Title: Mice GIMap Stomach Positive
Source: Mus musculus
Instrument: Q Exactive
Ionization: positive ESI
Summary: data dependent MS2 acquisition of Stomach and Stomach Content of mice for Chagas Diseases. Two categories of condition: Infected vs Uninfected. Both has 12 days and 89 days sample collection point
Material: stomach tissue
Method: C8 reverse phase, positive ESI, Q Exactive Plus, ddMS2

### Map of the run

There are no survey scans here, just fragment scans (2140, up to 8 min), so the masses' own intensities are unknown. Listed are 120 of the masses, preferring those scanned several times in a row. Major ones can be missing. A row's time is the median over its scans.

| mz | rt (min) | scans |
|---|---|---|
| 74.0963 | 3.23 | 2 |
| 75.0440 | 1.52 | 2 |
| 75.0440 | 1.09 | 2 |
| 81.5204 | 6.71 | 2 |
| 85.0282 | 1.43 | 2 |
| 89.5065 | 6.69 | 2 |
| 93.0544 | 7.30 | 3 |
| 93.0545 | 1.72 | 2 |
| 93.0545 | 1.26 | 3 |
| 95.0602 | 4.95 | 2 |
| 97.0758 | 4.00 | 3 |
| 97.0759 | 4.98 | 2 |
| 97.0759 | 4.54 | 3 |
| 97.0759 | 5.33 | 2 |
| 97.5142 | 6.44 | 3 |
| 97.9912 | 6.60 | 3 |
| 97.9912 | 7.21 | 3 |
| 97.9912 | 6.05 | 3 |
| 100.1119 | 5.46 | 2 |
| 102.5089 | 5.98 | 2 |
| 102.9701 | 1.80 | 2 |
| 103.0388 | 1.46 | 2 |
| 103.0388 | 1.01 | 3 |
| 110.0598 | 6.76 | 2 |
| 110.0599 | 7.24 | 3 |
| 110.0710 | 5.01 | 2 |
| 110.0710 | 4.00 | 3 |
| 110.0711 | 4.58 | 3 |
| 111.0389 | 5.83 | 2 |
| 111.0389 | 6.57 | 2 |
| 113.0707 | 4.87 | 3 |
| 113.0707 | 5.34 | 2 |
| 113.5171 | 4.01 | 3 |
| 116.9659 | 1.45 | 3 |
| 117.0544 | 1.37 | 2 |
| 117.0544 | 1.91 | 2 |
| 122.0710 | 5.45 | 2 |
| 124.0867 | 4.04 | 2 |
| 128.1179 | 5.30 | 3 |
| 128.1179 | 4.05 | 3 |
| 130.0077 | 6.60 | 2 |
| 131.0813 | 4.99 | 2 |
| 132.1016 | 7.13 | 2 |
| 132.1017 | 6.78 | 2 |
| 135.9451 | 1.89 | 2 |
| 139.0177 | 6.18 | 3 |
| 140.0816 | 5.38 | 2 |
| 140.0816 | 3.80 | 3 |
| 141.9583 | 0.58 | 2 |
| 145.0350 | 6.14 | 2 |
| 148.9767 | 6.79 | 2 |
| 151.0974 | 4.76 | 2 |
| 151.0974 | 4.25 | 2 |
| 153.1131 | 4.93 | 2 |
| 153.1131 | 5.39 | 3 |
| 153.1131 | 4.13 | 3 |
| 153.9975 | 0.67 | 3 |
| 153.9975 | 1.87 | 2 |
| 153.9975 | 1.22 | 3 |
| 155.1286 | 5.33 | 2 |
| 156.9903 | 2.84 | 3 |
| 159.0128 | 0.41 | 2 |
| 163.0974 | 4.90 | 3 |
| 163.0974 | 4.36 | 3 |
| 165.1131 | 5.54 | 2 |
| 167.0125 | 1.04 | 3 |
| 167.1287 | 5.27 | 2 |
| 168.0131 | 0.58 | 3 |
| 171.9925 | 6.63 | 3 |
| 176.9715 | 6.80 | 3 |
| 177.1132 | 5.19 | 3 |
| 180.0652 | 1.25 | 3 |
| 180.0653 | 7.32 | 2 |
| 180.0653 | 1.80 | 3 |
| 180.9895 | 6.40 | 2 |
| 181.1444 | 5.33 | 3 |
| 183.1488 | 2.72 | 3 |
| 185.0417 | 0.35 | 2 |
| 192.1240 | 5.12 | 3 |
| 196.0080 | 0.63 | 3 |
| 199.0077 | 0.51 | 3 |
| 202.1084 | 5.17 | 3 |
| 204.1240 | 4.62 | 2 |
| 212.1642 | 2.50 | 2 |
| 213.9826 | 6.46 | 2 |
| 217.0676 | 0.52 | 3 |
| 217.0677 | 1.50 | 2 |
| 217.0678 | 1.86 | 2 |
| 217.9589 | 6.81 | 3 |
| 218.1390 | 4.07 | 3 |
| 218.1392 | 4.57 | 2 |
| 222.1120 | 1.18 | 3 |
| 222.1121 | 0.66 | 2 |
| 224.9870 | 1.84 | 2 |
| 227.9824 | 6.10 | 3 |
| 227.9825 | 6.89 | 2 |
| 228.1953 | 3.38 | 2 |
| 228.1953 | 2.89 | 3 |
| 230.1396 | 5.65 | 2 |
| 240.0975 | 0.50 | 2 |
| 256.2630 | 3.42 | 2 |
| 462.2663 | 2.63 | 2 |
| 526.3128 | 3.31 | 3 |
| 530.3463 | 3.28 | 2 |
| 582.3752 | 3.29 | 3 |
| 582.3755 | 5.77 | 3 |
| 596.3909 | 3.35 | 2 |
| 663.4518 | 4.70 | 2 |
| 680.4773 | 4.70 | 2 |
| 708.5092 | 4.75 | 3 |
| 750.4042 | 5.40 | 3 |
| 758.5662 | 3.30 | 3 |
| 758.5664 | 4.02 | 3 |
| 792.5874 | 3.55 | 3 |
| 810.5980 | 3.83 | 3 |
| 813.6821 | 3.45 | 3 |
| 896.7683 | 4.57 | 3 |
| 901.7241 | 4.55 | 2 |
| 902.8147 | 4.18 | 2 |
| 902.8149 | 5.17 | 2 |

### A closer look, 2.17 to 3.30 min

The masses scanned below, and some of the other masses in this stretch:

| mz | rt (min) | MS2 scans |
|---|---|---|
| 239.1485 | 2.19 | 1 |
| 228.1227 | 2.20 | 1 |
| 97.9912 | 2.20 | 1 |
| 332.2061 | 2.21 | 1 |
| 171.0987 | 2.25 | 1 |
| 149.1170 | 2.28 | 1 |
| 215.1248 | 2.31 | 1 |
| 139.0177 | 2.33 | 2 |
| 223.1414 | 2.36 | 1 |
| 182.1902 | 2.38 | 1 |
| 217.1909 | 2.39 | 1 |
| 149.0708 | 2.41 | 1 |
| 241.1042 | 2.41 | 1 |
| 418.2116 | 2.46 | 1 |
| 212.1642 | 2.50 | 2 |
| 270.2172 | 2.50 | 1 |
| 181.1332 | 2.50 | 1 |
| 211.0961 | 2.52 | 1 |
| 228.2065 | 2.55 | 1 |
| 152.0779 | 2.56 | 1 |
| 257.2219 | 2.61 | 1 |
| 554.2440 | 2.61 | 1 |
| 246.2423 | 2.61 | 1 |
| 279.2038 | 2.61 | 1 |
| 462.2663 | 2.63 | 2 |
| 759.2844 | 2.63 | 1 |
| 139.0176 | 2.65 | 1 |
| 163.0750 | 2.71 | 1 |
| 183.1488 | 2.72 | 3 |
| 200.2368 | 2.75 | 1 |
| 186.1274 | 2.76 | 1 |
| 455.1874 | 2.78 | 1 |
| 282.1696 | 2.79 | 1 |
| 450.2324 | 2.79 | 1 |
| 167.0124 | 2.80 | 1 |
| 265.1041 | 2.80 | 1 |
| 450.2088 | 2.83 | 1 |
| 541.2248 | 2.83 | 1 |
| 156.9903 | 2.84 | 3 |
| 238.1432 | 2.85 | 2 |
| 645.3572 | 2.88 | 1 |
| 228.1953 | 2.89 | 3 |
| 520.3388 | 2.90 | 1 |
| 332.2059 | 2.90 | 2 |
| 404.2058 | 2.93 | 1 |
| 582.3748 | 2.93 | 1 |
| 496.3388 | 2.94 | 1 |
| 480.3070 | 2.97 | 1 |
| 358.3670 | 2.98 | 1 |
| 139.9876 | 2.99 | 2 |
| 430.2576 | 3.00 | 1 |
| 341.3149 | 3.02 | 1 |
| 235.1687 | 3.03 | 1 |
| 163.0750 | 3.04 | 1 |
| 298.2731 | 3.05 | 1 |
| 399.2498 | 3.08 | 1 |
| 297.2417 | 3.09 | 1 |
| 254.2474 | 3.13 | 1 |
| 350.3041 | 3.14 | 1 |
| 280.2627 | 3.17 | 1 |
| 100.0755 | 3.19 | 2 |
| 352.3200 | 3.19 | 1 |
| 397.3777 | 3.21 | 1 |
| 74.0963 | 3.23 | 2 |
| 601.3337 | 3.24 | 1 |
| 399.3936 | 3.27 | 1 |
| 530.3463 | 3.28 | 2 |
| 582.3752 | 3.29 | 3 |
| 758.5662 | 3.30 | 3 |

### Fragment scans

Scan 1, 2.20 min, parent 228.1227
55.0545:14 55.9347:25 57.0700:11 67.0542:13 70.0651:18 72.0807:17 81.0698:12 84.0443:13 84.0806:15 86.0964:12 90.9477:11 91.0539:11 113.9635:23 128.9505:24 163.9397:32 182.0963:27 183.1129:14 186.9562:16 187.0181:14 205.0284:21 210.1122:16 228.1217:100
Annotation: Ion formula C11H18NO4+; adduct and structure open. A better scan would help confirm this.

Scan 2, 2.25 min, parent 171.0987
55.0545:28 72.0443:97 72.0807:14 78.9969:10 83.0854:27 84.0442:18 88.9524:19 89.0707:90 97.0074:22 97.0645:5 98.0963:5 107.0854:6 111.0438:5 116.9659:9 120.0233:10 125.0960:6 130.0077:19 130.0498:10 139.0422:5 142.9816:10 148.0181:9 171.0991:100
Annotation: Low-mass fragments fit 111.0438 C6H7O2+, 98.0963 C6H12N+, 97.0645 C6H9O+.

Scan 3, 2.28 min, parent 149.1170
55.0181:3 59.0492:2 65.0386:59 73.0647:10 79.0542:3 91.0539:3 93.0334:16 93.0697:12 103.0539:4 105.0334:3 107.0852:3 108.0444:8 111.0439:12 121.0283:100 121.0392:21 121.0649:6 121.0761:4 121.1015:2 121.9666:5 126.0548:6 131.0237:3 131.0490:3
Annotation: Ion formula probably C7H17O3+. This spectrum alone may not be enough to confirm it.

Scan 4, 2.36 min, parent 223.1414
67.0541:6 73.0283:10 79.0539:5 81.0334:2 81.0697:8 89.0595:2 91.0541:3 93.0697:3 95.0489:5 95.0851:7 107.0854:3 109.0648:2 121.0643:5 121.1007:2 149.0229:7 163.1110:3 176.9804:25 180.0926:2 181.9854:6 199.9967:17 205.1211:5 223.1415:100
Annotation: Ion formula probably C10H20N2NaO2+. This ion alone may not settle the call.

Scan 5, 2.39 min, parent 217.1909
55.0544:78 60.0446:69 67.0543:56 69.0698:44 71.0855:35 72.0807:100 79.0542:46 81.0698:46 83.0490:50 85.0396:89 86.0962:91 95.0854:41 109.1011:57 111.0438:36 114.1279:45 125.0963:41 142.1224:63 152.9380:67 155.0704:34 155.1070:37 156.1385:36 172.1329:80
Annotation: Possibly a dimer of the ion at 109.1011. Formula candidates: C11H25N2O2+ 0.65. Under C11H25N2O2+: assigned ions: 172.1329 C9H18NO2+, 156.1385 C9H18NO+, 142.1224 C8H16NO+, 125.0963 C8H13O+, 114.1279 C7H16N+, 111.0438 C6H7O2+, 109.1011 C8H13+, 95.0854 C7H11+, 86.0962 C5H12N+, 85.0396 C3H5N2O+, 83.0490 C5H7O+, 81.0698 C6H9+, 79.0542 C6H7+, 72.0807 C4H10N+, 71.0855 C5H11+, 69.0698 C5H9+, 67.0543 C5H7+, 60.0446 C2H6NO+, 55.0544 C4H7+. Losses from the precursor: C2H7N to 172.1329.

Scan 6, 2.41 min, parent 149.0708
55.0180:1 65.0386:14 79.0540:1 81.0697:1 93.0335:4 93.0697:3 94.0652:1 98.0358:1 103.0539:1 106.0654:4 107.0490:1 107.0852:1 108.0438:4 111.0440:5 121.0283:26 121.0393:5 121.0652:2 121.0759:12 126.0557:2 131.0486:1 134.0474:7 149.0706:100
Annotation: Ion formula C8H9N2O+; adduct and structure open. (p = 0.99).
Annotated peaks: 149.0706: C8H9N2O+ precursor; 134.0474: C7H6N2O+•; 121.0759: C7H9N2+ (loss of CO); 121.0393: C6H5N2O+ (loss of C2H4); 108.0438: C6H6NO+ (loss of C2H3N); 106.0654: C7H8N+ (loss of HNCO); 94.0652: C6H8N+ (loss of C2HNO); 93.0697: C7H9+ (loss of CN2O); 93.0335: C6H5O+ (loss of C2H4N2); 65.0386: C5H5+ (loss of C3H4N2O)

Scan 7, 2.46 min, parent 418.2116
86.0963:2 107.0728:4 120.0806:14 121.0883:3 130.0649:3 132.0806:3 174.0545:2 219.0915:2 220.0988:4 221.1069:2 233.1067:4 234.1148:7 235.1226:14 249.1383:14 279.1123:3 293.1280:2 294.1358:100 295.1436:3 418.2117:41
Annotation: Formula candidates: C25H28N3O3+ 0.84. The first would be C25H27N3O3 as [M+H]+. Under C25H28N3O3+: fragments: 249.1383 C17H17N2+, 235.1226 C16H15N2+, 233.1067 C16H13N2+, 120.0806 C8H10N+.

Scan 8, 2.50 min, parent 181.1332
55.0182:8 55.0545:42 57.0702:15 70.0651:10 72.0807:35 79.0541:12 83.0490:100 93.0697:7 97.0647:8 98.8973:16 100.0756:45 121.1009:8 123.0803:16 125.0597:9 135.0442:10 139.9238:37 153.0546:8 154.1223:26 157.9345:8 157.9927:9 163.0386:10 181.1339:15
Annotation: Ion C10H17N2O+, likely [M+H]+ of C10H16N2O; structure open. (p = 0.86).
Annotated peaks: 181.1339: C10H17N2O+ precursor; 154.1223: C9H16NO+ (loss of HCN); 123.0803: C8H11O+ (loss of C2H6N2); 121.1009: C9H13+ (loss of CH4N2O); 100.0756: C5H10NO+ (loss of C5H7N); 97.0647: C6H9O+ (loss of C4H8N2); 93.0697: C7H9+ (loss of C3H8N2O); 83.0490: C5H7O+ (loss of C5H10N2); 79.0541: C6H7+; 72.0807: C4H10N+; 70.0651: C4H8N+; 57.0702: C4H9+; 55.0545: C4H7+; 55.0182: C3H3O+

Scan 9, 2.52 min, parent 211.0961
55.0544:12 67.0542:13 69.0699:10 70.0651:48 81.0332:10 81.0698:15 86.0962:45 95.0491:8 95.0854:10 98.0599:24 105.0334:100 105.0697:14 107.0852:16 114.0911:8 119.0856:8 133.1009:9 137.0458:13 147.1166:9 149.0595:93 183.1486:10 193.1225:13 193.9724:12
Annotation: Low-mass fragments fit 133.1009 C10H13+, 119.0856 C9H11+, 107.0852 C8H11+, 105.0697 C8H9+, 95.0854 C7H11+, 95.0491 C6H7O+, 81.0698 C6H9+, 81.0332 C5H5O+, 70.0651 C4H8N+, 69.0699 C5H9+, 67.0542 C5H7+, 55.0544 C4H7+. Possible markers: 70.0651 (proline immonium).

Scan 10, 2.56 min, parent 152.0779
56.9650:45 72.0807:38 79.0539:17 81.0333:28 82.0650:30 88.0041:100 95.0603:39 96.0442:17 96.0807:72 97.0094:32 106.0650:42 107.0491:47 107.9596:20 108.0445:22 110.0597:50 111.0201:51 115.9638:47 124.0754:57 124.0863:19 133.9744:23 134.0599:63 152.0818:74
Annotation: Low-mass fragments fit 82.0650 C5H8N+, 72.0807 C4H10N+.

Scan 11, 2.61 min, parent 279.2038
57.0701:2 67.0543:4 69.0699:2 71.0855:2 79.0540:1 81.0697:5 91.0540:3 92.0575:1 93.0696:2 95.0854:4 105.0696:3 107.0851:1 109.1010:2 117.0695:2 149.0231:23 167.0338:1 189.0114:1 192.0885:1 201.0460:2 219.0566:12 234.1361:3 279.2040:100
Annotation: Ion formula probably C14H28N2NaO2+. This ion alone may not settle the call.

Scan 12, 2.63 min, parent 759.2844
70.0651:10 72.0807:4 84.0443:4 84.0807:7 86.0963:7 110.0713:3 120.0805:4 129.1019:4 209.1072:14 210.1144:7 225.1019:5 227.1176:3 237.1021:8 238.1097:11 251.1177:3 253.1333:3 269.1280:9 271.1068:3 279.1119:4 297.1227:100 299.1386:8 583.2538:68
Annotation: Ion formula probably C39H43N4O12+. (p = 0.75). Likely class: Tetrapyrroles and derivatives.
Annotated peaks: 583.2538: C33H35N4O6+; 299.1386: C17H19N2O3+; 297.1227: C17H17N2O3+; 279.1119: C17H15N2O2+; 269.1280: C16H17N2O2+; 238.1097: C15H14N2O+•; 237.1021: C15H13N2O+; 225.1019: C14H13N2O+; 209.1072: C14H13N2+; 129.1019: C6H13N2O+; 120.0805: C8H10N+; 86.0963: C5H12N+; 84.0807: C5H10N+; 70.0651: C4H8N+

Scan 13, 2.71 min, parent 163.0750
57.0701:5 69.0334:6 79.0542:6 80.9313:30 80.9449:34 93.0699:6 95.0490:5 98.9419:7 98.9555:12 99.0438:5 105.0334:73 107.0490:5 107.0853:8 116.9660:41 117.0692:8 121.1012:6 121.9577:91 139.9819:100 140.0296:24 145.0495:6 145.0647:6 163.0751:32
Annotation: Ion formula C10H11O2+; adduct and structure open. Much of the strong signal is not assigned to this ion.

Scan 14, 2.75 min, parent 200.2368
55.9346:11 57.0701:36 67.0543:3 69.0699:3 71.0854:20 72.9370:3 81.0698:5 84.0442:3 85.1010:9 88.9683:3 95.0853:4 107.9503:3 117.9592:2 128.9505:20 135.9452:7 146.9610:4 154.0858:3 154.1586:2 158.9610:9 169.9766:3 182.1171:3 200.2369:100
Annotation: Ion formula probably C13H30N+. (p = 0.89).
Annotated peaks: 200.2369: C13H30N+ precursor; 85.1010: C6H13+; 71.0854: C5H11+; 69.0699: C5H9+; 57.0701: C4H9+

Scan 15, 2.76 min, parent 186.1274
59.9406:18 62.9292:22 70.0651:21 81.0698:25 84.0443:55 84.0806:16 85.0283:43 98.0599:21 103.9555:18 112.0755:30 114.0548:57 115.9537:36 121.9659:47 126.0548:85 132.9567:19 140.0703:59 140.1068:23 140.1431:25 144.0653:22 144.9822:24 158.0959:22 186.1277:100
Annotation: Losses from the precursor: C2H4 to 158.0959. Low-mass fragments fit 158.0959 C11H12N+, 81.0698 C6H9+.

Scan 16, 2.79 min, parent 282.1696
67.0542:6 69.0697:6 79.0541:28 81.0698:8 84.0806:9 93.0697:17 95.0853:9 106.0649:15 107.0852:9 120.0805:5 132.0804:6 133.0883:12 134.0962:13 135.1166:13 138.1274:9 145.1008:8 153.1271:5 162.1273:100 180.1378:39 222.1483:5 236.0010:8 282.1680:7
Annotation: Ion C15H24NO4+, likely [M+H]+ of C15H23NO4; structure open. (p = 0.83).
Annotated peaks: 282.1680: C15H24NO4+ precursor; 222.1483: C13H20NO2+ (loss of C2H4O2); 180.1378: C11H18NO+; 162.1273: C11H16N+; 153.1271: C10H17O+; 145.1008: C11H13+; 138.1274: C9H16N+; 135.1166: C10H15+; 134.0962: C9H12N+; 132.0804: C9H10N+; 120.0805: C8H10N+; 107.0852: C8H11+; 106.0649: C7H8N+; 95.0853: C7H11+; 93.0697: C7H9+; 84.0806: C5H10N+; 81.0698: C6H9+; 79.0541: C6H7+; 69.0697: C5H9+; 67.0542: C5H7+

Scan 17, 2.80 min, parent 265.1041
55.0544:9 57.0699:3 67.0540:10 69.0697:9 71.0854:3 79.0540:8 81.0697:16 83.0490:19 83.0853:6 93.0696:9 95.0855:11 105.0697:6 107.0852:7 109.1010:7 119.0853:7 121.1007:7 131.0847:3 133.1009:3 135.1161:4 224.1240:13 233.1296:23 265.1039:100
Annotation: Low-mass fragments fit 135.1161 C10H15+, 133.1009 C10H13+, 121.1007 C9H13+, 119.0853 C9H11+, 109.1010 C8H13+, 107.0852 C8H11+, 105.0697 C8H9+, 95.0855 C7H11+, 93.0696 C7H9+, 83.0853 C6H11+, 83.0490 C5H7O+, 81.0697 C6H9+, 79.0540 C6H7+, 71.0854 C5H11+, 69.0697 C5H9+, 67.0540 C5H7+, 57.0699 C4H9+, 55.0544 C4H7+.

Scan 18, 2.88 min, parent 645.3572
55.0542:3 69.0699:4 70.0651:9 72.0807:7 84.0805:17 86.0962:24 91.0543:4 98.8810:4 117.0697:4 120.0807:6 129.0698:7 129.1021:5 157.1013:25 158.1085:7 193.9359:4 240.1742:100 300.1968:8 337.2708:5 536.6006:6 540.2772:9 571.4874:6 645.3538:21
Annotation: Low-mass fragments fit 157.1013 C12H13+, 129.1021 C6H13N2O+, 129.0698 C10H9+, 120.0807 C8H10N+, 86.0962 C5H12N+, 84.0805 C5H10N+, 72.0807 C4H10N+, 70.0651 C4H8N+. Possible markers: 86.0962 (leucine or isoleucine immonium), 84.0805 (lysine or pipecolate immonium).

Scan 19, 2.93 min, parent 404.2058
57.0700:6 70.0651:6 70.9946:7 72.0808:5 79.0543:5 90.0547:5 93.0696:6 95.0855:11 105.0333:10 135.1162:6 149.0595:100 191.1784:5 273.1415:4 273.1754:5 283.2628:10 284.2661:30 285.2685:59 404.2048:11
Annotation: Ion formula probably C22H30NO6+. (p = 0.56).
Annotated peaks: 404.2048: C22H30NO6+ precursor; 191.1784: C14H23+; 149.0595: C9H9O2+; 135.1162: C10H15+; 105.0333: C7H5O+; 95.0855: C7H11+; 93.0696: C7H9+; 90.0547: C3H8NO2+; 79.0543: C6H7+; 72.0808: C4H10N+; 70.0651: C4H8N+; 57.0700: C4H9+

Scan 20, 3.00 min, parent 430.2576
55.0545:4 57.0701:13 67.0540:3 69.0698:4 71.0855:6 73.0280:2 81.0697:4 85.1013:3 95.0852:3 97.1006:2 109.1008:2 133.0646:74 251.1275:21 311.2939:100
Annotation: Low-mass fragments fit 71.0855 C5H11+, 57.0701 C4H9+.

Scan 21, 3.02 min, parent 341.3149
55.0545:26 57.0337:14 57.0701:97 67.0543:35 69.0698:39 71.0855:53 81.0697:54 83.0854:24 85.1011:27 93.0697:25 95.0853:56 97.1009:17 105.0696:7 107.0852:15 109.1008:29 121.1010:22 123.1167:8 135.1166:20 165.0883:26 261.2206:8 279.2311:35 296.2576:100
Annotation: Formula candidates: C20H41N2O2+ 0.48. Losses from the precursor: C2H7N to 296.2576. Low-mass fragments fit 135.1166 C10H15+, 123.1167 C9H15+, 121.1010 C9H13+, 109.1008 C8H13+, 107.0852 C8H11+, 105.0696 C8H9+, 97.1009 C7H13+, 95.0853 C7H11+, 93.0697 C7H9+, 85.1011 C6H13+, 83.0854 C6H11+, 81.0697 C6H9+, 71.0855 C5H11+, 69.0698 C5H9+, 67.0543 C5H7+, 57.0701 C4H9+, 57.0337 C3H5O+, 55.0545 C4H7+.

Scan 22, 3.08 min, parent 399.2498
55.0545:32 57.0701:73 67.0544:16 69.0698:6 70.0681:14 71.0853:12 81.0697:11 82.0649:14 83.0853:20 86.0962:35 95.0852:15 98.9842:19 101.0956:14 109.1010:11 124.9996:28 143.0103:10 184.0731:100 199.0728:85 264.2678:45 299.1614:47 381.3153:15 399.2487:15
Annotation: Low-mass fragments fit 109.1010 C8H13+, 101.0956 C6H13O+, 95.0852 C7H11+, 86.0962 C5H12N+, 83.0853 C6H11+, 82.0649 C5H8N+, 81.0697 C6H9+, 71.0853 C5H11+, 69.0698 C5H9+, 67.0544 C5H7+, 57.0701 C4H9+, 55.0545 C4H7+.

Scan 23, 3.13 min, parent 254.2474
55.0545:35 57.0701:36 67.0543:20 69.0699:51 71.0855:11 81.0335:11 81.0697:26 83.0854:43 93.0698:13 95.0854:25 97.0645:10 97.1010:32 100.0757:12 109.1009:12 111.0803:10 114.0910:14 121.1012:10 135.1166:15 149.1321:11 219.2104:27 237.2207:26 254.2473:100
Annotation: A weak lead: FA 16:1 amide, C16H31NO, [M+H]+. (p = 0.64).
Annotated peaks: 254.2473: C16H32NO+ precursor; 237.2207: C16H29O+ (loss of NH3); 219.2104: C16H27+ (loss of H2O + NH3); 135.1166: C10H15+; 121.1012: C9H13+; 114.0910: C6H12NO+; 111.0803: C7H11O+; 109.1009: C8H13+; 100.0757: C5H10NO+; 97.1010: C7H13+; 97.0645: C6H9O+; 95.0854: C7H11+; 93.0698: C7H9+; 83.0854: C6H11+; 81.0697: C6H9+; 81.0335: C5H5O+; 71.0855: C5H11+; 69.0699: C5H9+; 67.0543: C5H7+; 57.0701: C4H9+; 55.0545: C4H7+

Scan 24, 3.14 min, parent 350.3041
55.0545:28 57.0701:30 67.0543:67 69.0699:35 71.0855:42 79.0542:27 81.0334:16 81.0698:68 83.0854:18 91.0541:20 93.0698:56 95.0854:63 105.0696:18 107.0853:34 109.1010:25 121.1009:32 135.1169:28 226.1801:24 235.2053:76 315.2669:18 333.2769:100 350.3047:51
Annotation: Ion formula C22H40NO2+; adduct and structure open. (p = 1.00).
Annotated peaks: 350.3047: C22H40NO2+ precursor; 315.2669: C22H35O+ (loss of H2O + NH3); 235.2053: C16H27O+; 226.1801: C13H24NO2+; 135.1169: C10H15+; 121.1009: C9H13+; 109.1010: C8H13+; 107.0853: C8H11+; 105.0696: C8H9+; 95.0854: C7H11+; 93.0698: C7H9+; 91.0541: C7H7+; 83.0854: C6H11+; 81.0698: C6H9+; 81.0334: C5H5O+; 79.0542: C6H7+; 71.0855: C5H11+; 69.0699: C5H9+; 67.0543: C5H7+; 57.0701: C4H9+; 55.0545: C4H7+

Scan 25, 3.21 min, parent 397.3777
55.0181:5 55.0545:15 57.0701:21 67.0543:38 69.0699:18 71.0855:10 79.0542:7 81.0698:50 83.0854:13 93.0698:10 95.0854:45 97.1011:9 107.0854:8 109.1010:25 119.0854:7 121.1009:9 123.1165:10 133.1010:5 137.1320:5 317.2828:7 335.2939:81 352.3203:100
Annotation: Ion formula probably C24H49N2O2+. This ion alone may not settle the call. (p = 0.83).
Annotated peaks: 352.3203: C22H42NO2+ (loss of C2H7N); 137.1320: C10H17+; 133.1010: C10H13+; 123.1165: C9H15+; 121.1009: C9H13+; 119.0854: C9H11+; 109.1010: C8H13+; 107.0854: C8H11+; 97.1011: C7H13+; 95.0854: C7H11+; 93.0698: C7H9+; 83.0854: C6H11+; 81.0698: C6H9+; 79.0542: C6H7+; 71.0855: C5H11+; 69.0699: C5H9+; 67.0543: C5H7+; 57.0701: C4H9+; 55.0545: C4H7+; 55.0181: C3H3O+

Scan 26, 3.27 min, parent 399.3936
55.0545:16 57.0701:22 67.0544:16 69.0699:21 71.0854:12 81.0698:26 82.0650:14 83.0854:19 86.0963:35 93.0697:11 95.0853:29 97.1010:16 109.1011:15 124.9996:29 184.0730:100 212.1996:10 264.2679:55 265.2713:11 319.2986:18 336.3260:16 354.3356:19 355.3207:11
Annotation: Losses from the precursor: C2H7N to 354.3356. Low-mass fragments fit 109.1011 C8H13+, 97.1010 C7H13+, 95.0853 C7H11+, 93.0697 C7H9+, 86.0963 C5H12N+, 83.0854 C6H11+, 82.0650 C5H8N+, 81.0698 C6H9+, 71.0854 C5H11+, 69.0699 C5H9+, 67.0544 C5H7+, 57.0701 C4H9+, 55.0545 C4H7+.

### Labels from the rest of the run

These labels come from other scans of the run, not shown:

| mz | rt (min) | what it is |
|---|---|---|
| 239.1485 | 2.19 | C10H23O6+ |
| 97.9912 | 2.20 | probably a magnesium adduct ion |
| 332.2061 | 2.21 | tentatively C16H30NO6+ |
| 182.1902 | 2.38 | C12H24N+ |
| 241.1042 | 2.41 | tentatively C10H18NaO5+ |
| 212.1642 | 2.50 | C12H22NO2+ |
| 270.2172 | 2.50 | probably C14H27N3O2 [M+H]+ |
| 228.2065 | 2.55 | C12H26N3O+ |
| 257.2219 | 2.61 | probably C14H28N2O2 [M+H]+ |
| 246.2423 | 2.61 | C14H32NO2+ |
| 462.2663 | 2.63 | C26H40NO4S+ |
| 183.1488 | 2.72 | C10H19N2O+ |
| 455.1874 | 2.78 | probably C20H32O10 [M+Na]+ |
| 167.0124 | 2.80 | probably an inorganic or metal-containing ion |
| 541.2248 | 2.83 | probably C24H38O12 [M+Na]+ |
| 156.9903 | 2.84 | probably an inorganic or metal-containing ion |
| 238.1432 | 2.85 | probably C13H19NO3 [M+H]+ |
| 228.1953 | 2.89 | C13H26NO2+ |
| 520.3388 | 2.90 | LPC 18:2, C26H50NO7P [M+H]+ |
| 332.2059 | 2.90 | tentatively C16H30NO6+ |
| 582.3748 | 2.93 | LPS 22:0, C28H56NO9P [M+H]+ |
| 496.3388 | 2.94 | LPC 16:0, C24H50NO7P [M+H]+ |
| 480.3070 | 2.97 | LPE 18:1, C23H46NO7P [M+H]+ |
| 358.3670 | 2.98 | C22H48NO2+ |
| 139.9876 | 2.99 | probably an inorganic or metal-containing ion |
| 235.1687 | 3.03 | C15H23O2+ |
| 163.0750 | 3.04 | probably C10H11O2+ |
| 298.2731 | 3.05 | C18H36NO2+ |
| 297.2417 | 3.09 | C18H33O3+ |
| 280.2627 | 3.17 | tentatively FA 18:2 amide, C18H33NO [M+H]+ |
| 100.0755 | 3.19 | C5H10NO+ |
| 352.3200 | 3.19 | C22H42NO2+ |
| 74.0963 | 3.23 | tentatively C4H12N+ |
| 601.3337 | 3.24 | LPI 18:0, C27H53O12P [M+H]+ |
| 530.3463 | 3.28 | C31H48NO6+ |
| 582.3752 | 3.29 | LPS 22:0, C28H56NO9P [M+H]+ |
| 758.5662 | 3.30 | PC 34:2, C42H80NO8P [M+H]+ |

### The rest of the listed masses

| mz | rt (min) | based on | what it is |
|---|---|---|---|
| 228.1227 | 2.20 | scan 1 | probably C11H18NO4+ |
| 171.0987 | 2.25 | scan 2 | not assigned |
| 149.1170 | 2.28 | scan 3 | tentatively C7H17O3+ |
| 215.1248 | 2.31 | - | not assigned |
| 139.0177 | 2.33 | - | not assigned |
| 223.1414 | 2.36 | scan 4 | tentatively C10H20N2NaO2+ |
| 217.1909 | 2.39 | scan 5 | not assigned |
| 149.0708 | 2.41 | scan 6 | C8H9N2O+ |
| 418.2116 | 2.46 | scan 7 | not assigned |
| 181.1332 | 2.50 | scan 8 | probably C10H16N2O [M+H]+ |
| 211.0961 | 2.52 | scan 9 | not assigned |
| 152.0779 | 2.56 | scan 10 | not assigned |
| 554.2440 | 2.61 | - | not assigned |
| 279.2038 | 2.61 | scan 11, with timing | probably [M+Na]+ of the molecule that gives 257.2219 (C14H28N2O2) |
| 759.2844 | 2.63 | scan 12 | tentatively C39H43N4O12+ |
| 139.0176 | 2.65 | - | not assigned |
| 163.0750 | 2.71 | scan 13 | probably C10H11O2+ (the spectrum may be mixed) |
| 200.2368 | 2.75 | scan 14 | tentatively C13H30N+ |
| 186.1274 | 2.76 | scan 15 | not assigned |
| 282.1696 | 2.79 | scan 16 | probably C15H23NO4 [M+H]+ |
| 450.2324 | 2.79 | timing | probably [M+NH4]+ of the molecule that gives 455.1874 (C20H32O10) |
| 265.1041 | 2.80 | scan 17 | not assigned |
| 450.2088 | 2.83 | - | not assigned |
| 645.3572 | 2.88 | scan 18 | not assigned |
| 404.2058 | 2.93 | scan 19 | tentatively C22H30NO6+ |
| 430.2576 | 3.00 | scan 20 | not assigned |
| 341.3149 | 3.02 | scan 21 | not assigned |
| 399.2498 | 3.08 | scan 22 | not assigned |
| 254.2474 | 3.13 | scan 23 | tentatively FA 16:1 amide, C16H31NO [M+H]+, usually a lab contaminant |
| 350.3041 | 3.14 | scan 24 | C22H40NO2+ |
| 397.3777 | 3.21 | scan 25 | tentatively C24H49N2O2+ |
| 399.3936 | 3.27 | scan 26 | not assigned |

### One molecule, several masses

- At 2.61 min, 2 masses probably come from one molecule, C14H28N2O2: 257.2219 [M+H]+ and 279.2038 [M+Na]+.
- At 2.78 min, 2 masses probably come from one molecule, C20H32O10: 455.1874 [M+Na]+ and 450.2324 [M+NH4]+.